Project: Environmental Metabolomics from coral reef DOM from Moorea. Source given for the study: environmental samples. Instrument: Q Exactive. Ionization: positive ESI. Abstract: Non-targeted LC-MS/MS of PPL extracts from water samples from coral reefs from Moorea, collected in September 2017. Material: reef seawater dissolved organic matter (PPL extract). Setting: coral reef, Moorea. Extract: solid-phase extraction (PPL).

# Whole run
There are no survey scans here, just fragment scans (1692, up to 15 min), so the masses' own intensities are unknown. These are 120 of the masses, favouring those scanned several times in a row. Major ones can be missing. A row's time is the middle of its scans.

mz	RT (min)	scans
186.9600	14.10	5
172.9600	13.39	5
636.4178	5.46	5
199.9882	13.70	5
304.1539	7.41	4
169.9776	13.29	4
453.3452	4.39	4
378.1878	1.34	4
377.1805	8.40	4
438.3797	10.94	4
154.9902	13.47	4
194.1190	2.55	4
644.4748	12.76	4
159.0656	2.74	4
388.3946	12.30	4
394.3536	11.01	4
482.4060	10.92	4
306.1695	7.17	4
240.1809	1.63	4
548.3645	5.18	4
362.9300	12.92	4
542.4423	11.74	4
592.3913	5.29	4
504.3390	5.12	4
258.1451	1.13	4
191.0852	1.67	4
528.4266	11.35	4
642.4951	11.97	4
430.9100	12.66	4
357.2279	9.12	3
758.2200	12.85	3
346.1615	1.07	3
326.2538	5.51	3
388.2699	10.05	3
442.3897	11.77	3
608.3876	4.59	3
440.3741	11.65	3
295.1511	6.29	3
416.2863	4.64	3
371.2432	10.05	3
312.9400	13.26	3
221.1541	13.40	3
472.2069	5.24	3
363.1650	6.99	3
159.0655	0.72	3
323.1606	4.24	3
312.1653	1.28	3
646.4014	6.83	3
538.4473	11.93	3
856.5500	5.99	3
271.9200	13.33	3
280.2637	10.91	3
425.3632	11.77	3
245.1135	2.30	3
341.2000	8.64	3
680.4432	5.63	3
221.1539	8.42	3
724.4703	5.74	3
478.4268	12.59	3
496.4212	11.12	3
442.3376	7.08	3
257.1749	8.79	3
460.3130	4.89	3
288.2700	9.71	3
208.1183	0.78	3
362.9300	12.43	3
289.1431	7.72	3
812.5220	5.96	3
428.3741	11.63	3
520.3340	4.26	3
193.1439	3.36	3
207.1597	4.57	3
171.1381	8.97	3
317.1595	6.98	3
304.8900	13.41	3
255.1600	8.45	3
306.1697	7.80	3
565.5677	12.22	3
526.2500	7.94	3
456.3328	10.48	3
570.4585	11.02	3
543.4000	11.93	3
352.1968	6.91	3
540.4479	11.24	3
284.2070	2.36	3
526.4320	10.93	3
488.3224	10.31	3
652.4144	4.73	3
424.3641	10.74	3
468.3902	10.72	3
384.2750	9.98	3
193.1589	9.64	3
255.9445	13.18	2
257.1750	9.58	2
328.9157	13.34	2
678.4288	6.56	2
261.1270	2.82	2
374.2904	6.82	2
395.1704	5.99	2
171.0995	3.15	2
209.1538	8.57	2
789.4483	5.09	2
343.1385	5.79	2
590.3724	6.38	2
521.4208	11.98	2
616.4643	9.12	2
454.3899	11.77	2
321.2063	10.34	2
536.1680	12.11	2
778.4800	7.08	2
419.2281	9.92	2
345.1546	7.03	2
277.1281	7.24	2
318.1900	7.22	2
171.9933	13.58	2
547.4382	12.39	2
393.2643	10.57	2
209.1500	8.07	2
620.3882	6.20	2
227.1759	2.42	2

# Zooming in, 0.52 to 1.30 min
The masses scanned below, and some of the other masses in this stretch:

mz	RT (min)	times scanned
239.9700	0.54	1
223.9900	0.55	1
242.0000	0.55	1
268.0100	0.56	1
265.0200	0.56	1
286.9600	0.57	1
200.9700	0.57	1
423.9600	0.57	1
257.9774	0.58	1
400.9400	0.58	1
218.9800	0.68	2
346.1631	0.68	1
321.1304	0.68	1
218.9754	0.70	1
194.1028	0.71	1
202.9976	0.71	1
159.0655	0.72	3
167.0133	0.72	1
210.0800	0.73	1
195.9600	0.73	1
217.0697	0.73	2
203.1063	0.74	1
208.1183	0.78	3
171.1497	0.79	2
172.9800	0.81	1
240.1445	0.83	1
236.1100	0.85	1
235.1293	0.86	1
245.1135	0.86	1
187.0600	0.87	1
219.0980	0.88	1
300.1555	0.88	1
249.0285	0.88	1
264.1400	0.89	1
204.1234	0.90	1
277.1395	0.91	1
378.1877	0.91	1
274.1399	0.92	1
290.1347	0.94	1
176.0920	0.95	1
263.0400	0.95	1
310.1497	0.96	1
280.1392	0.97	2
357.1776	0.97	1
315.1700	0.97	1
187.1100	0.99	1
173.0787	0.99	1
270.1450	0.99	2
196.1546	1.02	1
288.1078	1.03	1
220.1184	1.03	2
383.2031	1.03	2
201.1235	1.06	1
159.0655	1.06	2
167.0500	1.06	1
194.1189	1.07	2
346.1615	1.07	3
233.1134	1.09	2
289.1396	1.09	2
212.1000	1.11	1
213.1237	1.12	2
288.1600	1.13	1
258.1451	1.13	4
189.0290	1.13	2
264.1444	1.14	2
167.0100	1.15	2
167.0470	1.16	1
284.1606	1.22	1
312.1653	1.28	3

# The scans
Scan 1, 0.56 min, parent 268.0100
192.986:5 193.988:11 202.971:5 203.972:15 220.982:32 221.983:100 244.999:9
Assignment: Reads as inorganic or metal-containing ion. Confidence 0.80.

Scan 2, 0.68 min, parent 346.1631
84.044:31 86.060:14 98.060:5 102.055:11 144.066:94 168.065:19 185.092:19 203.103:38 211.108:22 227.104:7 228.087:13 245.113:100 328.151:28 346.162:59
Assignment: Ion formula probably C14H24N3O7+. Confidence 0.71.
Assigned peaks:
- 84.044: C4H6NO+
- 86.060: C4H8NO+
- 98.060: C5H8NO+
- 102.055: C4H8NO2+
- 144.066: C6H10NO3+
- 168.065: C8H10NO3+
- 185.092: C8H13N2O3+
- 203.103: C8H15N2O4+
- 211.108: C10H15N2O3+
- 227.104: C10H15N2O4+
- 228.087: C10H14NO5+
- 245.113: C10H17N2O5+
- 328.151: C14H22N3O6+
- 346.162: C14H24N3O7+ precursor

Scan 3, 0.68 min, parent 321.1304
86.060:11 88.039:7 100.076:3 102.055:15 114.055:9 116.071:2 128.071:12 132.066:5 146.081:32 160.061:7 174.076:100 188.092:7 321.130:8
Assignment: Likely formula C12H20N2O8 ([M+H]+, ion C12H21N2O8+). Confidence 0.99.
Chance of each structure for C12H20N2O8 [M+H]+:
- COC(=O)CN(CCN(CC(=O)O)CC(=O)OC)CC(=O)O: 0.15
- CC(C(=O)O)N(CCN(CC(=O)O)C(C)C(=O)O)CC(=O)O: 0.07
- O=C(O)CCN(CCN(CCC(=O)O)CC(=O)O)CC(=O)O: 0.04
- other: 0.74
Assigned peaks:
- 86.060: C4H8NO+
- 88.039: C3H6NO2+
- 102.055: C4H8NO2+
- 114.055: C5H8NO2+
- 128.071: C6H10NO2+
- 132.066: C5H10NO3+
- 146.081: C6H12NO3+
- 160.061: C6H10NO4+
- 174.076: C7H12NO4+
- 188.092: C8H14NO4+
- 321.130: C12H21N2O8+ precursor

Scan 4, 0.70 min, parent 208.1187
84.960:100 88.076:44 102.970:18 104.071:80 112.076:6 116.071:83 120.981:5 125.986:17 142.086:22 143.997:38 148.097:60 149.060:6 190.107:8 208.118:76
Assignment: Likely formula C8H17NO5 ([M+H]+, ion C8H18NO5+). Confidence 0.85. Likely class: Carboxylic acids and derivatives.
Assigned peaks:
- 88.076: C4H10NO+
- 104.071: C4H10NO2+
- 112.076: C6H10NO+
- 116.071: C5H10NO2+
- 142.086: C7H12NO2+
- 148.097: C6H14NO3+
- 190.107: C8H16NO4+
- 208.118: C8H18NO5+ precursor

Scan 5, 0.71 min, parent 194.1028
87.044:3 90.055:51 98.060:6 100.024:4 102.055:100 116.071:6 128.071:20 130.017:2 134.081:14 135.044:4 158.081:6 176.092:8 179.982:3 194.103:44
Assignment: [M+H]+ of C7H15NO5; best candidate, uncertain: CC(NCC(O)C(O)CO)C(=O)O. Confidence 0.51.
Chance of each structure for C7H15NO5 [M+H]+:
- CC(NCC(O)C(O)CO)C(=O)O: 0.51
- other: 0.49
Assigned peaks:
- 90.055: C3H8NO2+
- 98.060: C5H8NO+
- 102.055: C4H8NO2+
- 116.071: C5H10NO2+
- 128.071: C6H10NO2+
- 134.081: C5H12NO3+
- 158.081: C7H12NO3+
- 176.092: C7H14NO4+
- 194.103: C7H16NO5+ precursor

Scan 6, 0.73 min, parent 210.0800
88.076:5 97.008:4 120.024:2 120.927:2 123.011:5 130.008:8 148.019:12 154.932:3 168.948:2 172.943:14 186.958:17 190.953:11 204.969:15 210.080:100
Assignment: Ion formula C7H16NO4S+; adduct and structure open.

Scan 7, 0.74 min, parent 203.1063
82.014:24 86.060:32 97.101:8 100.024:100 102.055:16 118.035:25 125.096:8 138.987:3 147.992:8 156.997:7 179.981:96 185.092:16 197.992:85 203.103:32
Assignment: Low-mass fragments fit 97.101 C7H13+.

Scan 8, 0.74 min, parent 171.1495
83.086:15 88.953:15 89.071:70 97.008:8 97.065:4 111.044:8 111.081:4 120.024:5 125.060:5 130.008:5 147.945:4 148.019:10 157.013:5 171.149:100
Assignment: Likely formula C9H18N2O ([M+H]+, ion C9H19N2O+). Confidence 0.95.
Assigned peaks:
- 83.086: C6H11+
- 89.071: C3H9N2O+
- 97.065: C6H9O+
- 111.081: C7H11O+
- 171.149: C9H19N2O+ precursor

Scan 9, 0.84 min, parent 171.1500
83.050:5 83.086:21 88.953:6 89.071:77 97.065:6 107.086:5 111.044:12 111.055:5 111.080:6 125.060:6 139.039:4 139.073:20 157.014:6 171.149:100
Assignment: Likely formula C9H18N2O ([M+H]+, ion C9H19N2O+). Confidence 0.93.
Assigned peaks:
- 83.050: C5H7O+
- 83.086: C6H11+
- 89.071: C3H9N2O+
- 97.065: C6H9O+
- 107.086: C8H11+
- 111.080: C7H11O+
- 171.149: C9H19N2O+ precursor

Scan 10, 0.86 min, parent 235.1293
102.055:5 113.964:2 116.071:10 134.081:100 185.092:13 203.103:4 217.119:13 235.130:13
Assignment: Ion formula C9H19N2O5+; adduct and structure open. Confidence 1.00.
Assigned peaks:
- 102.055: C4H8NO2+
- 116.071: C5H10NO2+
- 134.081: C5H12NO3+
- 185.092: C8H13N2O3+
- 217.119: C9H17N2O4+
- 235.130: C9H19N2O5+ precursor

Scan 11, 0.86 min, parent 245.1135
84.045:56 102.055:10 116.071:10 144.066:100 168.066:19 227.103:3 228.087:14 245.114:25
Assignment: Ion formula C10H17N2O5+; adduct and structure open. Confidence 0.99.
Assigned peaks:
- 84.045: C4H6NO+
- 102.055: C4H8NO2+
- 116.071: C5H10NO2+
- 144.066: C6H10NO3+
- 168.066: C8H10NO3+
- 228.087: C10H14NO5+
- 245.114: C10H17N2O5+ precursor

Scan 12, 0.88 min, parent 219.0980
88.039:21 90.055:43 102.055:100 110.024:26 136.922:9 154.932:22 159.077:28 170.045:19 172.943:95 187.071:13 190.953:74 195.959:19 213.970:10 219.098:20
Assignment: Likely formula C8H14N2O5 ([M+H]+, ion C8H15N2O5+). Confidence 0.99.
Assigned peaks:
- 88.039: C3H6NO2+
- 90.055: C3H8NO2+
- 102.055: C4H8NO2+
- 110.024: C5H4NO2+
- 159.077: C6H11N2O3+
- 170.045: C7H8NO4+
- 187.071: C7H11N2O4+
- 219.098: C8H15N2O5+ precursor

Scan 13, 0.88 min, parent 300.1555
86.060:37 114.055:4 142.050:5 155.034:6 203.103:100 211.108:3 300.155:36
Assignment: Likely formula C13H21N3O5 ([M+H]+, ion C13H22N3O5+). Confidence 0.99. Likely class: Carboxylic acids and derivatives.
Chance of each structure for C13H21N3O5 [M+H]+:
- CC(NC(=O)C1CC(O)CN1C(=O)C1CCCN1)C(=O)O (in silico): 0.21
- other: 0.79
Assigned peaks:
- 86.060: C4H8NO+
- 114.055: C5H8NO2+
- 142.050: C6H8NO3+
- 155.034: C7H7O4+
- 203.103: C8H15N2O4+
- 300.155: C13H22N3O5+ precursor

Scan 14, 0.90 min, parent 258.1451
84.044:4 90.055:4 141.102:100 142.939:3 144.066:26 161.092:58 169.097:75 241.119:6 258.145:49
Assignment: Likely formula C11H19N3O4 ([M+H]+, ion C11H20N3O4+). Confidence 1.00.
Assigned peaks:
- 84.044: C4H6NO+
- 141.102: C7H13N2O+
- 144.066: C6H10NO3+
- 161.092: C6H13N2O3+
- 169.097: C8H13N2O2+
- 241.119: C11H17N2O4+
- 258.145: C11H20N3O4+ precursor

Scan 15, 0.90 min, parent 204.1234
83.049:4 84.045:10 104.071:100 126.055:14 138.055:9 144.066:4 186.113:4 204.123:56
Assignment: Ion formula C9H18NO4+; adduct and structure open. Confidence 0.99.
Assigned peaks:
- 84.045: C4H6NO+
- 104.071: C4H10NO2+
- 126.055: C6H8NO2+
- 138.055: C7H8NO2+
- 204.123: C9H18NO4+ precursor

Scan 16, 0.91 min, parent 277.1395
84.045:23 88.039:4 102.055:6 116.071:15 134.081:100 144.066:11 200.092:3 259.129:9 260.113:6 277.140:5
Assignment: Likely formula C11H20N2O6 ([M+H]+, ion C11H21N2O6+). Confidence 0.99.
Assigned peaks:
- 84.045: C4H6NO+
- 102.055: C4H8NO2+
- 116.071: C5H10NO2+
- 134.081: C5H12NO3+
- 144.066: C6H10NO3+
- 259.129: C11H19N2O5+
- 260.113: C11H18NO6+
- 277.140: C11H21N2O6+ precursor

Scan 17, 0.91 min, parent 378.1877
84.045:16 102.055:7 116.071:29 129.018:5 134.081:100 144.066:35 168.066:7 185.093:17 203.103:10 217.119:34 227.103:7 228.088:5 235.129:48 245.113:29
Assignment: Candidate ion formulas, none certain: C15H28N3O8+, score 0.57. The first would be C15H27N3O8 as [M+H]+. Assuming C15H28N3O8+: peaks explained: 245.113 C10H17N2O5+, 235.129 C9H19N2O5+, 228.088 C10H14NO5+, 227.103 C10H15N2O4+, 217.119 C9H17N2O4+, 203.103 C8H15N2O4+, 185.093 C8H13N2O3+, 168.066 C8H10NO3+, 144.066 C6H10NO3+, 134.081 C5H12NO3+, 129.018 C5H5O4+, 116.071 C5H10NO2+, 102.055 C4H8NO2+, 84.045 C4H6NO+.

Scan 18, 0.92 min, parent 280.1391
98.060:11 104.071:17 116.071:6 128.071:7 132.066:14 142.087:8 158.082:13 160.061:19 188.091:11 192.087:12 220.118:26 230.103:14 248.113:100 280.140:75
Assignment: Ion formula C11H22NO7+; adduct and structure open. Confidence 1.00.
Assigned peaks:
- 98.060: C5H8NO+
- 104.071: C4H10NO2+
- 116.071: C5H10NO2+
- 128.071: C6H10NO2+
- 132.066: C5H10NO3+
- 142.087: C7H12NO2+
- 158.082: C7H12NO3+
- 160.061: C6H10NO4+
- 188.091: C8H14NO4+
- 192.087: C7H14NO5+
- 220.118: C9H18NO5+
- 230.103: C10H16NO5+
- 248.113: C10H18NO6+
- 280.140: C11H22NO7+ precursor

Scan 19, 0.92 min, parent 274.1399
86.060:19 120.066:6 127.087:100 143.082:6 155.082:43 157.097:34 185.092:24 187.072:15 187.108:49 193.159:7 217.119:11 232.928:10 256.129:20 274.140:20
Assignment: Likely formula C11H19N3O5 ([M+H]+, ion C11H20N3O5+). Confidence 0.97.
Assigned peaks:
- 86.060: C4H8NO+
- 120.066: C4H10NO3+
- 127.087: C6H11N2O+
- 143.082: C6H11N2O2+
- 155.082: C7H11N2O2+
- 157.097: C7H13N2O2+
- 185.092: C8H13N2O3+
- 187.072: C7H11N2O4+
- 187.108: C8H15N2O3+
- 217.119: C9H17N2O4+
- 256.129: C11H18N3O4+
- 274.140: C11H20N3O5+ precursor

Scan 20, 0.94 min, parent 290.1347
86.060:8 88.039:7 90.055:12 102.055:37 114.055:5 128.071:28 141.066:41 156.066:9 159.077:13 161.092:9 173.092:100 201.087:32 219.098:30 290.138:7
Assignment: Likely formula C11H19N3O6 ([M+H]+, ion C11H20N3O6+). Confidence 0.99.
Assigned peaks:
- 86.060: C4H8NO+
- 88.039: C3H6NO2+
- 90.055: C3H8NO2+
- 102.055: C4H8NO2+
- 114.055: C5H8NO2+
- 128.071: C6H10NO2+
- 141.066: C6H9N2O2+
- 156.066: C7H10NO3+
- 159.077: C6H11N2O3+
- 161.092: C6H13N2O3+
- 173.092: C7H13N2O3+
- 201.087: C8H13N2O4+
- 219.098: C8H15N2O5+
- 290.138: C11H20N3O6+ precursor

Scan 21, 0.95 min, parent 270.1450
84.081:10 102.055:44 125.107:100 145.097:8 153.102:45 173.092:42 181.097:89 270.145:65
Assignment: Likely formula C12H19N3O4 ([M+H]+, ion C12H20N3O4+). Confidence 0.74. Likely class: Carboxylic acids and derivatives.
Assigned peaks:
- 84.081: C5H10N+
- 102.055: C4H8NO2+
- 125.107: C7H13N2+
- 145.097: C6H13N2O2+
- 153.102: C8H13N2O+
- 173.092: C7H13N2O3+
- 181.097: C9H13N2O2+
- 270.145: C12H20N3O4+ precursor

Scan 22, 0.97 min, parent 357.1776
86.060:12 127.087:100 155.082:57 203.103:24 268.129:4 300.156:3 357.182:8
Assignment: Likely formula C15H24N4O6 ([M+H]+, ion C15H25N4O6+). Confidence 1.00.
Assigned peaks:
- 86.060: C4H8NO+
- 127.087: C6H11N2O+
- 155.082: C7H11N2O2+
- 203.103: C8H15N2O4+

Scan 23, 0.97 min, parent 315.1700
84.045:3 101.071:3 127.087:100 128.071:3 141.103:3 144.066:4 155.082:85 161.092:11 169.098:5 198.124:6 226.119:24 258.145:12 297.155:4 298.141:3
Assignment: Candidate ion formulas, none certain: C18H23N2O3+, score 0.87. The first would be C18H22N2O3 as [M+H]+. Assuming C18H23N2O3+: assigned product ions: 169.098 C8H13N2O2+, 161.092 C6H13N2O3+, 155.082 C7H11N2O2+, 144.066 C6H10NO3+, 127.087 C6H11N2O+.

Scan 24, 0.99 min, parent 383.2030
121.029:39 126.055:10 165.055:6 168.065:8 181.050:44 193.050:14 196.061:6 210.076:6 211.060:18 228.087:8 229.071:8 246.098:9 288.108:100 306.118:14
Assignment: Ion formula probably C15H31N2O9+. This ion alone may not settle the call. Confidence 0.59.
Assigned peaks:
- 121.029: C7H5O2+
- 126.055: C6H8NO2+
- 165.055: C9H9O3+
- 168.065: C8H10NO3+
- 181.050: C9H9O4+
- 193.050: C10H9O4+
- 196.061: C9H10NO4+
- 210.076: C10H12NO4+
- 288.108: C12H18NO7+
- 306.118: C12H20NO8+

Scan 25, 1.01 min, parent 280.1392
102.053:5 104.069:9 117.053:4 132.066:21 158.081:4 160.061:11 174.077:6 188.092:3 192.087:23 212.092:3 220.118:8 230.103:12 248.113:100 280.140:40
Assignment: Likely formula C11H21NO7 ([M+H]+, ion C11H22NO7+). Confidence 0.90.
Assigned peaks:
- 132.066: C5H10NO3+
- 158.081: C7H12NO3+
- 160.061: C6H10NO4+
- 174.077: C7H12NO4+
- 192.087: C7H14NO5+
- 220.118: C9H18NO5+
- 230.103: C10H16NO5+
- 248.113: C10H18NO6+
- 280.140: C11H22NO7+ precursor

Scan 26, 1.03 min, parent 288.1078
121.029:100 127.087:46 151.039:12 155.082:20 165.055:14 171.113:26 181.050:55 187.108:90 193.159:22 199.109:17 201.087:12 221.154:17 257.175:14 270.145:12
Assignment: Ion formula probably C12H18NO7+. Some main peaks are unassigned, so the spectrum may be mixed.

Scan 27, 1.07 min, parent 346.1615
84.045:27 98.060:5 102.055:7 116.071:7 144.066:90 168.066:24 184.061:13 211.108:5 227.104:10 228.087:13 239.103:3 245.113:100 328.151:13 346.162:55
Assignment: Ion formula probably C14H24N3O7+. Confidence 0.71.
Assigned peaks:
- 84.045: C4H6NO+
- 98.060: C5H8NO+
- 102.055: C4H8NO2+
- 116.071: C5H10NO2+
- 144.066: C6H10NO3+
- 168.066: C8H10NO3+
- 184.061: C8H10NO4+
- 211.108: C10H15N2O3+
- 227.104: C10H15N2O4+
- 228.087: C10H14NO5+
- 245.113: C10H17N2O5+
- 328.151: C14H22N3O6+
- 346.162: C14H24N3O7+ precursor

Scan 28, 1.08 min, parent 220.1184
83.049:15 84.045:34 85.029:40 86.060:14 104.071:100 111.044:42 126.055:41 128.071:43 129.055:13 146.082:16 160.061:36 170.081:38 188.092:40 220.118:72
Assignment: Likely formula C9H17NO5 ([M+H]+, ion C9H18NO5+). Confidence 0.97.
Assigned peaks:
- 83.049: C5H7O+
- 84.045: C4H6NO+
- 85.029: C4H5O2+
- 86.060: C4H8NO+
- 104.071: C4H10NO2+
- 111.044: C6H7O2+
- 126.055: C6H8NO2+
- 128.071: C6H10NO2+
- 129.055: C6H9O3+
- 146.082: C6H12NO3+
- 160.061: C6H10NO4+
- 170.081: C8H12NO3+
- 188.092: C8H14NO4+
- 220.118: C9H18NO5+ precursor

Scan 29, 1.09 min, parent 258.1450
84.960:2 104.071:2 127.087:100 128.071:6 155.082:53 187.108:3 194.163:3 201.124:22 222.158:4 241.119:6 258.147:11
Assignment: Likely formula C11H19N3O4 ([M+H]+, ion C11H20N3O4+). Confidence 0.99.
Chance of each structure for C11H19N3O4 [M+H]+:
- COC(=O)C(C)NC(=O)C1CCCN1C(=O)CN (in silico): 0.21
- other: 0.79
Assigned peaks:
- 127.087: C6H11N2O+
- 128.071: C6H10NO2+
- 155.082: C7H11N2O2+
- 201.124: C9H17N2O3+
- 241.119: C11H17N2O4+
- 258.147: C11H20N3O4+ precursor

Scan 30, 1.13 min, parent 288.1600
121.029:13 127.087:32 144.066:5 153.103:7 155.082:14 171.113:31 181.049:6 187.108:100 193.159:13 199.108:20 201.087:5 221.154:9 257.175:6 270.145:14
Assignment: Ion formula probably C17H22NO3+. Some main peaks are unassigned, so the spectrum may be mixed.

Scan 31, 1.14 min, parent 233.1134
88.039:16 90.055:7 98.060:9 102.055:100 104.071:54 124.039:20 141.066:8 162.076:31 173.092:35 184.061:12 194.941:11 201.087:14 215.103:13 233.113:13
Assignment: Likely formula C9H16N2O5 ([M+H]+, ion C9H17N2O5+). Confidence 0.99. Likely class: Carboxylic acids and derivatives.
Assigned peaks:
- 88.039: C3H6NO2+
- 90.055: C3H8NO2+
- 98.060: C5H8NO+
- 102.055: C4H8NO2+
- 104.071: C4H10NO2+
- 124.039: C6H6NO2+
- 141.066: C6H9N2O2+
- 162.076: C6H12NO4+
- 173.092: C7H13N2O3+
- 184.061: C8H10NO4+
- 201.087: C8H13N2O4+
- 215.103: C9H15N2O4+
- 233.113: C9H17N2O5+ precursor

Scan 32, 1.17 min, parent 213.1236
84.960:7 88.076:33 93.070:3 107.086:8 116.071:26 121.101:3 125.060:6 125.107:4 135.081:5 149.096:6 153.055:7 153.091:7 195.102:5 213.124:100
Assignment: Likely formula C10H16N2O3 ([M+H]+, ion C10H17N2O3+). Confidence 0.84.
Assigned peaks:
- 88.076: C4H10NO+
- 93.070: C7H9+
- 107.086: C8H11+
- 116.071: C5H10NO2+
- 121.101: C9H13+
- 125.060: C7H9O2+
- 125.107: C7H13N2+
- 135.081: C9H11O+
- 153.055: C8H9O3+
- 153.091: C9H13O2+
- 213.124: C10H17N2O3+ precursor

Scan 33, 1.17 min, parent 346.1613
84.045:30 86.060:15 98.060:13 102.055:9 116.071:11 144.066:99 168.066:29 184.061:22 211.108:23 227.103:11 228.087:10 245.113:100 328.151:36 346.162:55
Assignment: Ion formula probably C14H24N3O7+. Confidence 0.71.
Assigned peaks:
- 84.045: C4H6NO+
- 86.060: C4H8NO+
- 98.060: C5H8NO+
- 102.055: C4H8NO2+
- 116.071: C5H10NO2+
- 144.066: C6H10NO3+
- 168.066: C8H10NO3+
- 184.061: C8H10NO4+
- 211.108: C10H15N2O3+
- 227.103: C10H15N2O4+
- 228.087: C10H14NO5+
- 245.113: C10H17N2O5+
- 328.151: C14H22N3O6+
- 346.162: C14H24N3O7+ precursor

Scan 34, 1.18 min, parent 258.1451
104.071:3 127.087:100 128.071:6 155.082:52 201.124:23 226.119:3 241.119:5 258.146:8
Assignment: Likely formula C11H19N3O4 ([M+H]+, ion C11H20N3O4+). Confidence 0.99.
Chance of each structure for C11H19N3O4 [M+H]+:
- COC(=O)C(C)NC(=O)C1CCCN1C(=O)CN (in silico): 0.21
- other: 0.79
Assigned peaks:
- 127.087: C6H11N2O+
- 128.071: C6H10NO2+
- 155.082: C7H11N2O2+
- 201.124: C9H17N2O3+
- 241.119: C11H17N2O4+
- 258.146: C11H20N3O4+ precursor

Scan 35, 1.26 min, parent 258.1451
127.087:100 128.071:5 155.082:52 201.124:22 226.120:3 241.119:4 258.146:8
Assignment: Likely formula C11H19N3O4 ([M+H]+, ion C11H20N3O4+). Confidence 0.99. Likely class: Polypeptides.
Chance of each structure for C11H19N3O4 [M+H]+:
- COC(=O)C(C)NC(=O)C1CCCN1C(=O)CN (in silico): 0.21
- other: 0.79
Assigned peaks:
- 127.087: C6H11N2O+
- 128.071: C6H10NO2+
- 155.082: C7H11N2O2+
- 201.124: C9H17N2O3+
- 241.119: C11H17N2O4+
- 258.146: C11H20N3O4+ precursor

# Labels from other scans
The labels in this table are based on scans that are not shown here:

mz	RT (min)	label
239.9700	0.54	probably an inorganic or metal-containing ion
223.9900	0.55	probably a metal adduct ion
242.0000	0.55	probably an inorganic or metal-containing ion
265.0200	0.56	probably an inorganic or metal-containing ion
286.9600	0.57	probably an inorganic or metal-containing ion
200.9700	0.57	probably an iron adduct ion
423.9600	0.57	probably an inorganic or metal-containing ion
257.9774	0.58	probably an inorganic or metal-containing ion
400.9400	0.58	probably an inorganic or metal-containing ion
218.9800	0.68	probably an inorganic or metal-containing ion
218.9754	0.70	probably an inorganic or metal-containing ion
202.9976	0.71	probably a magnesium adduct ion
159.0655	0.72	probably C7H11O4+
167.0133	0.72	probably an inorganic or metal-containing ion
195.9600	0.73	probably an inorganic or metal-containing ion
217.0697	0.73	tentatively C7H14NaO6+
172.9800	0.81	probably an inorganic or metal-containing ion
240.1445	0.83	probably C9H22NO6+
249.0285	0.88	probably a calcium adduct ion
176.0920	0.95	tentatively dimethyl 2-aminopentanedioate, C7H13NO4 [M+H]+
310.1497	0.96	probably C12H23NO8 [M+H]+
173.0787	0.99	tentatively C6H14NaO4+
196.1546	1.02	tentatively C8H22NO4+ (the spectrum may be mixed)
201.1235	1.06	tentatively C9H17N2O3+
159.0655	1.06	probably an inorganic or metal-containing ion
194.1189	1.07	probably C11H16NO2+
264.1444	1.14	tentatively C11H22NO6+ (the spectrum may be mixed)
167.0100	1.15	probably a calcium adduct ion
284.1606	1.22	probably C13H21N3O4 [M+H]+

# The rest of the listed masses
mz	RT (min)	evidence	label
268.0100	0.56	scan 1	probably an inorganic or metal-containing ion
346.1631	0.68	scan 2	tentatively C14H24N3O7+
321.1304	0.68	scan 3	probably C12H20N2O8 [M+H]+
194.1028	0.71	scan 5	tentatively CC(NCC(O)C(O)CO)C(=O)O, C7H15NO5 [M+H]+
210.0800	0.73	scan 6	probably C7H16NO4S+
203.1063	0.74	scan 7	unassigned
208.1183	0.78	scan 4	probably C8H17NO5 [M+H]+
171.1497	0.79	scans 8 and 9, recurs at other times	probably C9H18N2O [M+H]+ (perhaps background, or a peak's tail)
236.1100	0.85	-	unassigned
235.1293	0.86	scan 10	C9H19N2O5+
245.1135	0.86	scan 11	C10H17N2O5+
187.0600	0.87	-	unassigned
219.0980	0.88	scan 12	probably C8H14N2O5 [M+H]+
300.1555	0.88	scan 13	probably C13H21N3O5 [M+H]+
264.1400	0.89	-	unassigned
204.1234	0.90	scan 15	C9H18NO4+
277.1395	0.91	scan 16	probably C11H20N2O6 [M+H]+
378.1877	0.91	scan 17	unassigned
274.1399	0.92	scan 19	probably C11H19N3O5 [M+H]+
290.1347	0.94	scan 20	probably C11H19N3O6 [M+H]+
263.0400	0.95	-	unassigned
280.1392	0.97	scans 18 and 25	probably C11H21NO7 [M+H]+
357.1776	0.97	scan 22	probably C15H24N4O6 [M+H]+
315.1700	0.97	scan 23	unassigned
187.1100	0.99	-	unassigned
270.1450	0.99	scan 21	probably C12H19N3O4 [M+H]+
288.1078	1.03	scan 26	tentatively C12H18NO7+ (the spectrum may be mixed)
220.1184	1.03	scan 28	probably C9H17NO5 [M+H]+
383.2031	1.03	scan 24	tentatively C15H31N2O9+
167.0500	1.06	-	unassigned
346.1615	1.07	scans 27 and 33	tentatively C14H24N3O7+
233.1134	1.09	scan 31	probably C9H16N2O5 [M+H]+
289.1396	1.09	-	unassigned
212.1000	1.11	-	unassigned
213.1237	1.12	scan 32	probably C10H16N2O3 [M+H]+
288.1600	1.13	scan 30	tentatively C17H22NO3+ (the spectrum may be mixed)
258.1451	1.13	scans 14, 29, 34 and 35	probably C11H19N3O4 [M+H]+
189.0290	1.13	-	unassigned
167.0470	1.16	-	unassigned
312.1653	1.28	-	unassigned